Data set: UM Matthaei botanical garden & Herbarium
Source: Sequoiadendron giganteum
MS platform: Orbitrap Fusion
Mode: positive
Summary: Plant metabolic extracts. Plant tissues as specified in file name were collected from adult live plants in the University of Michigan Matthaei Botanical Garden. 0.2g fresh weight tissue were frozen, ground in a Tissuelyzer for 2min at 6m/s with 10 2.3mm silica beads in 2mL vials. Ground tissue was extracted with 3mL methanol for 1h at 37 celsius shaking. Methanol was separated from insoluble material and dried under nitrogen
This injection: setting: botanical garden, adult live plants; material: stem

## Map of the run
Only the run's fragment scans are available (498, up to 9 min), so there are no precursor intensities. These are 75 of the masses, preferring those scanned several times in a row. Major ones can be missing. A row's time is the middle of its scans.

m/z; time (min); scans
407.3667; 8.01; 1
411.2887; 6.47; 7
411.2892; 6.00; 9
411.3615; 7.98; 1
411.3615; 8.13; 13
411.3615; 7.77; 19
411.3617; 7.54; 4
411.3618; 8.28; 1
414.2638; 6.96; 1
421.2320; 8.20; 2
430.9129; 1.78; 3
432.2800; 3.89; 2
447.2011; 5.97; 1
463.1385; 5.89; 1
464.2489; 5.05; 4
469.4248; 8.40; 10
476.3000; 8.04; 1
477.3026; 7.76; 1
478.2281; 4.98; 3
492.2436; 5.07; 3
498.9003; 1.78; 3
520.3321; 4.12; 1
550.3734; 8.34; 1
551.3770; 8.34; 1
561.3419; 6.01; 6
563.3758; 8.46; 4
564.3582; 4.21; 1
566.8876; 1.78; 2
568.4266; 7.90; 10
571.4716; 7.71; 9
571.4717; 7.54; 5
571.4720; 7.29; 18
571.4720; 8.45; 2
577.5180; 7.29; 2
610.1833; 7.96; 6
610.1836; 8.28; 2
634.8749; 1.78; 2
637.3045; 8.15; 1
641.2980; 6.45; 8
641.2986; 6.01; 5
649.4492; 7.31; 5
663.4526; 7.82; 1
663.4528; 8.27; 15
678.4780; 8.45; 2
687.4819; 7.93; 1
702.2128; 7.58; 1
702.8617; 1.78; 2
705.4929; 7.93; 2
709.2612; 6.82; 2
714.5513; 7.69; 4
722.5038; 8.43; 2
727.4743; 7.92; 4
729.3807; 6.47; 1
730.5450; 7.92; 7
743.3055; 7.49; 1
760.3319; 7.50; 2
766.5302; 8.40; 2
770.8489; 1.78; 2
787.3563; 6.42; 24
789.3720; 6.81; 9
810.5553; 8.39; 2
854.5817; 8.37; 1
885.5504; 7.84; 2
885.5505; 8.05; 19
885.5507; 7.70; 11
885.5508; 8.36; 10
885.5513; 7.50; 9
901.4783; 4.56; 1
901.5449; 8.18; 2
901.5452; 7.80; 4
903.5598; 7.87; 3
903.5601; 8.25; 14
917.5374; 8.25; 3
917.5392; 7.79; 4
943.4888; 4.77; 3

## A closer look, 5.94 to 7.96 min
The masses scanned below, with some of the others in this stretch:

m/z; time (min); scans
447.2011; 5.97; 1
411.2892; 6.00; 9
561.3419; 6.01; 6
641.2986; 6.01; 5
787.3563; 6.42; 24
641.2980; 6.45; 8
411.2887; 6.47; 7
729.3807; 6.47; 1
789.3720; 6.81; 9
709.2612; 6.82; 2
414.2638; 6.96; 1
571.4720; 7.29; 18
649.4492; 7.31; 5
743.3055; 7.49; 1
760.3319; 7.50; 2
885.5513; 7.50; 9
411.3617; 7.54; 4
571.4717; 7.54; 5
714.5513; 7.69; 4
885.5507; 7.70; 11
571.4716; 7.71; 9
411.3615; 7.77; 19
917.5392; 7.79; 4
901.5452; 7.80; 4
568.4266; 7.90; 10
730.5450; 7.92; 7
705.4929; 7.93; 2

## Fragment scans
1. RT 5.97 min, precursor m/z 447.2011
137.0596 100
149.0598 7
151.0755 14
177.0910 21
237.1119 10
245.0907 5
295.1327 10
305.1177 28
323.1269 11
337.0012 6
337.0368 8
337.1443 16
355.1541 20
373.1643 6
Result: Ion formula probably C24H31O8+.
Peaks:
- 137.0596 C8H9O2+
- 149.0598 C9H9O2+
- 151.0755 C9H11O2+
- 177.0910 C11H13O2+
- 237.1119 C13H17O4+
- 295.1327 C19H19O3+
- 337.1443 C21H21O4+
- 355.1541 C21H23O5+ loss of C3H8O3
- 373.1643 C21H25O6+ loss of C3H6O2

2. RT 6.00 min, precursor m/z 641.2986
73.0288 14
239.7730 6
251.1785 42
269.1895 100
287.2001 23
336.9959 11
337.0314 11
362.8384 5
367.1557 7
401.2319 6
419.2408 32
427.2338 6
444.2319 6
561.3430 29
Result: Mass differences fit SO3 to 561.3430. By mass alone: 73.0288 C3H5O2+.

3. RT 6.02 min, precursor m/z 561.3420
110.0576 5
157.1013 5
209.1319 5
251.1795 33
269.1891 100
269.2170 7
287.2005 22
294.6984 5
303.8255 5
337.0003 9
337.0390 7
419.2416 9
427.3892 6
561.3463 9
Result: Ion C32H49O8+, likely [M+H]+ of C32H48O8; structure open. Likely class: Steroids and steroid derivatives.
Peaks:
- 157.1013 C12H13+
- 209.1319 C16H17+
- 251.1795 C19H23+
- 269.1891 C19H25O+
- 287.2005 C19H27O2+
- 419.2416 C24H35O6+
- 561.3463 C32H49O8+ (precursor)
Candidates for C32H48O8 [M+H]+, with the chance of each:
- 0.13 C=C1CCC2(OC1)OC1CC3C4CC=C5CC(O)CC(OC6OCC(O)C(O)C6O)C5(C)C4CCC3(C)C1C2C
- 0.12 C=C1CCC2(OC1)OC1CC3C4CC=C5CC(OC6OCC(O)C(O)C6O)CC(O)C5(C)C4CCC3(C)C1C2C
- 0.75 other

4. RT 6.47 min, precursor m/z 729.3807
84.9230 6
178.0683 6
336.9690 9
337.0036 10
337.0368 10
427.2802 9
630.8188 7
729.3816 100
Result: Ion formula probably C38H58NaO12+. This scan alone may not settle the call.

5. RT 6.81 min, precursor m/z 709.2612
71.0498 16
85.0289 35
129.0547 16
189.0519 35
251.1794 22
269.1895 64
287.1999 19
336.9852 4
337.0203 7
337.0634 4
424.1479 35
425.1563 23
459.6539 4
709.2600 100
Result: Ranked ion formulas (unconfirmed): C39H42NaO11+, score 0.15. By mass alone: 129.0547 C6H9O3+, 85.0289 C4H5O2+, 71.0498 C4H7O+.

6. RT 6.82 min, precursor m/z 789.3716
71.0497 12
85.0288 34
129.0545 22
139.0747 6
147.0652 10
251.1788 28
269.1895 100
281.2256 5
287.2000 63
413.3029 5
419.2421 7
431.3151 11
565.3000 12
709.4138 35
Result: Ion C38H61O15S+, likely [M+H]+ of C38H60O15S; structure open.
Peaks:
- 71.0497 C4H7O+
- 85.0288 C4H5O2+
- 129.0545 C6H9O3+
- 139.0747 C8H11O2+
- 147.0652 C6H11O4+
- 251.1788 C19H23+
- 269.1895 C19H25O+
- 281.2256 C21H29+
- 287.2000 C19H27O2+
- 431.3151 C27H43O4+
- 565.3000 C30H45O10+
- 709.4138 C38H61O12+ loss of SO3
Candidates for C38H60O15S [M+H]+, with the chance of each:
- 0.10 CC1CCC2(OC1)OC1CC3C4CC=C5CC(O)CC(OC6OCC(OS(=O)(=O)O)C(O)C6OC6OC(C)C(O)C(O)C6O)C5(C)C4CCC3(C)C1C2C
- 0.90 other

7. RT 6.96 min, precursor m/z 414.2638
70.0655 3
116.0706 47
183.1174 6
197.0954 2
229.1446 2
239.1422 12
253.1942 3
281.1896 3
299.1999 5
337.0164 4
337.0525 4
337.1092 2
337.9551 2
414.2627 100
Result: Ion C25H36NO4+, likely [M+H]+ of C25H35NO4; structure open. Likely class: Carboxylic acids and derivatives.
Peaks:
- 70.0655 C4H8N+
- 116.0706 C5H10NO2+
- 183.1174 C14H15+
- 197.0954 C14H13O+
- 229.1446 C12H21O4+
- 239.1422 C17H19O+
- 253.1942 C19H25+
- 281.1896 C20H25O+
- 299.1999 C20H27O2+
- 414.2627 C25H36NO4+ (precursor)

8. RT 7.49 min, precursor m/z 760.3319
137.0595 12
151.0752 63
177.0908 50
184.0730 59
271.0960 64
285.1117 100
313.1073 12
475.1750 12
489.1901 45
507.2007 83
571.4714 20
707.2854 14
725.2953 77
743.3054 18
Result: Mass differences fit NH3 to 743.3054, H2O + NH3 to 725.2953.

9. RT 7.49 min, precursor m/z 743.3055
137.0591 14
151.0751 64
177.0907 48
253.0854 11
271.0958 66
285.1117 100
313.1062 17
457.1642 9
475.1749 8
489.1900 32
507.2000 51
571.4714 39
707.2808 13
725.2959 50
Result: Tentatively diarctigenin, COc1ccc(CC2COC(=O)C2Cc2cc(OC)c(O)c(-c3cc(CC4C(=O)OCC4Cc4ccc(OC)c(OC)c4)cc(OC)c3O)c2)cc1OC or a related isomer (C42H46O12, [M+H]+). Likely class: Furanoid lignans.
Peaks:
- 137.0591 C8H9O2+
- 151.0751 C9H11O2+
- 177.0907 C11H13O2+
- 253.0854 C16H13O3+
- 271.0958 C16H15O4+
- 285.1117 C17H17O4+
- 313.1062 C18H17O5+
- 457.1642 C28H25O6+
- 475.1749 C28H27O7+
- 489.1900 C29H29O7+
- 507.2000 C29H31O8+
- 725.2959 C42H45O11+ loss of H2O
Candidates for C42H46O12 [M+H]+, with the chance of each:
- 0.42 diarctigenin, COc1ccc(CC2COC(=O)C2Cc2cc(OC)c(O)c(-c3cc(CC4C(=O)OCC4Cc4ccc(OC)c(OC)c4)cc(OC)c3O)c2)cc1OC
- 0.58 other

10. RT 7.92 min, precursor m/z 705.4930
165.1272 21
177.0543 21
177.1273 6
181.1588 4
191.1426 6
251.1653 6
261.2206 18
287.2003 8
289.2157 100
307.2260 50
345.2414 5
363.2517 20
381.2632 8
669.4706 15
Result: Ranked ion formulas (unconfirmed): C41H69O9+, score 0.87. If right, neutral C41H68O9, [M+H]+. If C41H69O9+: peaks explained: 669.4706 C41H65O7+, 381.2632 C22H37O5+, 363.2517 C22H35O4+, 345.2414 C22H33O3+, 307.2260 C19H31O3+, 289.2157 C19H29O2+, 287.2003 C19H27O2+, 261.2206 C18H29O+, 251.1653 C15H23O3+, 191.1426 C13H19O+, 177.1273 C12H17O+, 177.0543 C10H9O3+, 165.1272 C11H17O+. Mass differences fit 2 H2O to 669.4706.

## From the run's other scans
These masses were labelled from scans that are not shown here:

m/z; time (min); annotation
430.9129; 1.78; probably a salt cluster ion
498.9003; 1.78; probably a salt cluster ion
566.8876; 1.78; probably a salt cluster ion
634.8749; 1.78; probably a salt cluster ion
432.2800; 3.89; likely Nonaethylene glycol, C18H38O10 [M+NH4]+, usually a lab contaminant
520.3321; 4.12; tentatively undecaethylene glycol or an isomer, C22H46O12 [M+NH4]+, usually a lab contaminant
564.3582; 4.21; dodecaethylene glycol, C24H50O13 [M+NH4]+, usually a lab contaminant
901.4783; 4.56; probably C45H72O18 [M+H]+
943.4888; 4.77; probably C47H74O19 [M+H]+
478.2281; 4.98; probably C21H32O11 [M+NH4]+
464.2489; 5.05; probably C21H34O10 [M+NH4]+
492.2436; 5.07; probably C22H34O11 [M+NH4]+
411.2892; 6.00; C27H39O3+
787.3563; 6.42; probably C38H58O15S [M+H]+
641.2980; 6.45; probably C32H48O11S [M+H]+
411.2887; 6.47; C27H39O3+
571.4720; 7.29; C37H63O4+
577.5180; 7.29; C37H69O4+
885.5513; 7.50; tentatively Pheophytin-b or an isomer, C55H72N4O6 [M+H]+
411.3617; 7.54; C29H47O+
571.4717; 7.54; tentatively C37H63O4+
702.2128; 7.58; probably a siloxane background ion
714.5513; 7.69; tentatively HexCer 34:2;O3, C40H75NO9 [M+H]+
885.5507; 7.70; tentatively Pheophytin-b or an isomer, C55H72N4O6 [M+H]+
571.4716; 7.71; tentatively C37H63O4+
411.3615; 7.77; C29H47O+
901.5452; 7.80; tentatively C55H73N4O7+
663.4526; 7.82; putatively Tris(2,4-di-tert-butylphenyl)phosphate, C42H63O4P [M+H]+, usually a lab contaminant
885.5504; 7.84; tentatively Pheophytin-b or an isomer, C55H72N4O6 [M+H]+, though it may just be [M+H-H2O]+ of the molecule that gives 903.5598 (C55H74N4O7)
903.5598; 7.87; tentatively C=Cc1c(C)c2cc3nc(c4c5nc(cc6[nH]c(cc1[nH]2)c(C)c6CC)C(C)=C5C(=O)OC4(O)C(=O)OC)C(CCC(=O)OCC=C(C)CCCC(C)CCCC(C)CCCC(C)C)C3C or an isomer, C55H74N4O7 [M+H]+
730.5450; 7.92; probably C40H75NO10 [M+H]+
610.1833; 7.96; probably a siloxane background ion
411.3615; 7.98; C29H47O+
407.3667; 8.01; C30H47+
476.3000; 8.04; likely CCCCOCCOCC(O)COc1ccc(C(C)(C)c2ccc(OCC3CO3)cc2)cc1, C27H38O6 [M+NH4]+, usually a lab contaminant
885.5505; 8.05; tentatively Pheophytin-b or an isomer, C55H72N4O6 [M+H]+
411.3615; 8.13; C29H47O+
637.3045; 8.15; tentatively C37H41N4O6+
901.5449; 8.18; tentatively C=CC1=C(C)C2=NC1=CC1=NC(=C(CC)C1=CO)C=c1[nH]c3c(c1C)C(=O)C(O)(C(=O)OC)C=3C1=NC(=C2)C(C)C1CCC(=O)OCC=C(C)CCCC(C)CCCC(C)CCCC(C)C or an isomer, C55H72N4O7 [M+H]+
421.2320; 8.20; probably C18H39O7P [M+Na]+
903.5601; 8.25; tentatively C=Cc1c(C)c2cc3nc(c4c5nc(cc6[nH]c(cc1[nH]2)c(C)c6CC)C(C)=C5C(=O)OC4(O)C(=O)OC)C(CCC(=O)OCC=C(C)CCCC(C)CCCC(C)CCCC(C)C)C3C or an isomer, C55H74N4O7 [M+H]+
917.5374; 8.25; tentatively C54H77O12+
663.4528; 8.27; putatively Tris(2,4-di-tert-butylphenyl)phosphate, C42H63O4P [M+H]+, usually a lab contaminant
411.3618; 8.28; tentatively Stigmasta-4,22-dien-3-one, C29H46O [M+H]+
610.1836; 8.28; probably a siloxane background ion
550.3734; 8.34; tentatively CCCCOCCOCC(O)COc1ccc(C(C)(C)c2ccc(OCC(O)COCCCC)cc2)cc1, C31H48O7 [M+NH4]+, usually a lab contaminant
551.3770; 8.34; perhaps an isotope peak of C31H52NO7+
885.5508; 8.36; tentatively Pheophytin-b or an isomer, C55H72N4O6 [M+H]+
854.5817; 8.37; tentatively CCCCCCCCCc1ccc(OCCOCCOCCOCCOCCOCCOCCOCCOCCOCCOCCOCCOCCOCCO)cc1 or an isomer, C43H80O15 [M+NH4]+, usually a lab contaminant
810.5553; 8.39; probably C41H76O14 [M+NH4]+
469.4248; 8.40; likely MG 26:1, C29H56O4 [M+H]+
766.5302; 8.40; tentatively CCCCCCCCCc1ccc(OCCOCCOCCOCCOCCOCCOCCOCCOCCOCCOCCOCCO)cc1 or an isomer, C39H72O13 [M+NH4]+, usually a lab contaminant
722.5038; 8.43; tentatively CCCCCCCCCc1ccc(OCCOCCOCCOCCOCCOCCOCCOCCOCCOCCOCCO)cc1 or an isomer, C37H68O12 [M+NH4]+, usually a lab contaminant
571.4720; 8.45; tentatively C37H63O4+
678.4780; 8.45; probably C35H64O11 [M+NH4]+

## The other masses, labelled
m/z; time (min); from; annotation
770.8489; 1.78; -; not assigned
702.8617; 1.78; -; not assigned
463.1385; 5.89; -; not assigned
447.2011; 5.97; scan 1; tentatively C24H31O8+
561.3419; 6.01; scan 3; probably C32H48O8 [M+H]+
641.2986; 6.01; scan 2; not assigned
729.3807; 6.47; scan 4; tentatively C38H58NaO12+
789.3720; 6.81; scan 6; probably C38H60O15S [M+H]+
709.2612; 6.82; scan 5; not assigned
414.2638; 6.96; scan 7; probably C25H35NO4 [M+H]+
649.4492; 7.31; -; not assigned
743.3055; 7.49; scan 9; tentatively diarctigenin or an isomer, C42H46O12 [M+H]+
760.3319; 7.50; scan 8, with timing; probably [M+NH4]+ of the molecule that gives 743.3055 (tentatively diarctigenin or an isomer)
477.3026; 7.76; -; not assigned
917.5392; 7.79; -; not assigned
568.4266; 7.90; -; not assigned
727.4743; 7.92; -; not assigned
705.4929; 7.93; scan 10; not assigned
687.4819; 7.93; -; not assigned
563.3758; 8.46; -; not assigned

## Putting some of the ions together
- At 7.49 min, 2 masses probably come from one molecule, tentatively diarctigenin or an isomer (C42H46O12): 743.3055 [M+H]+ and 760.3319 [M+NH4]+.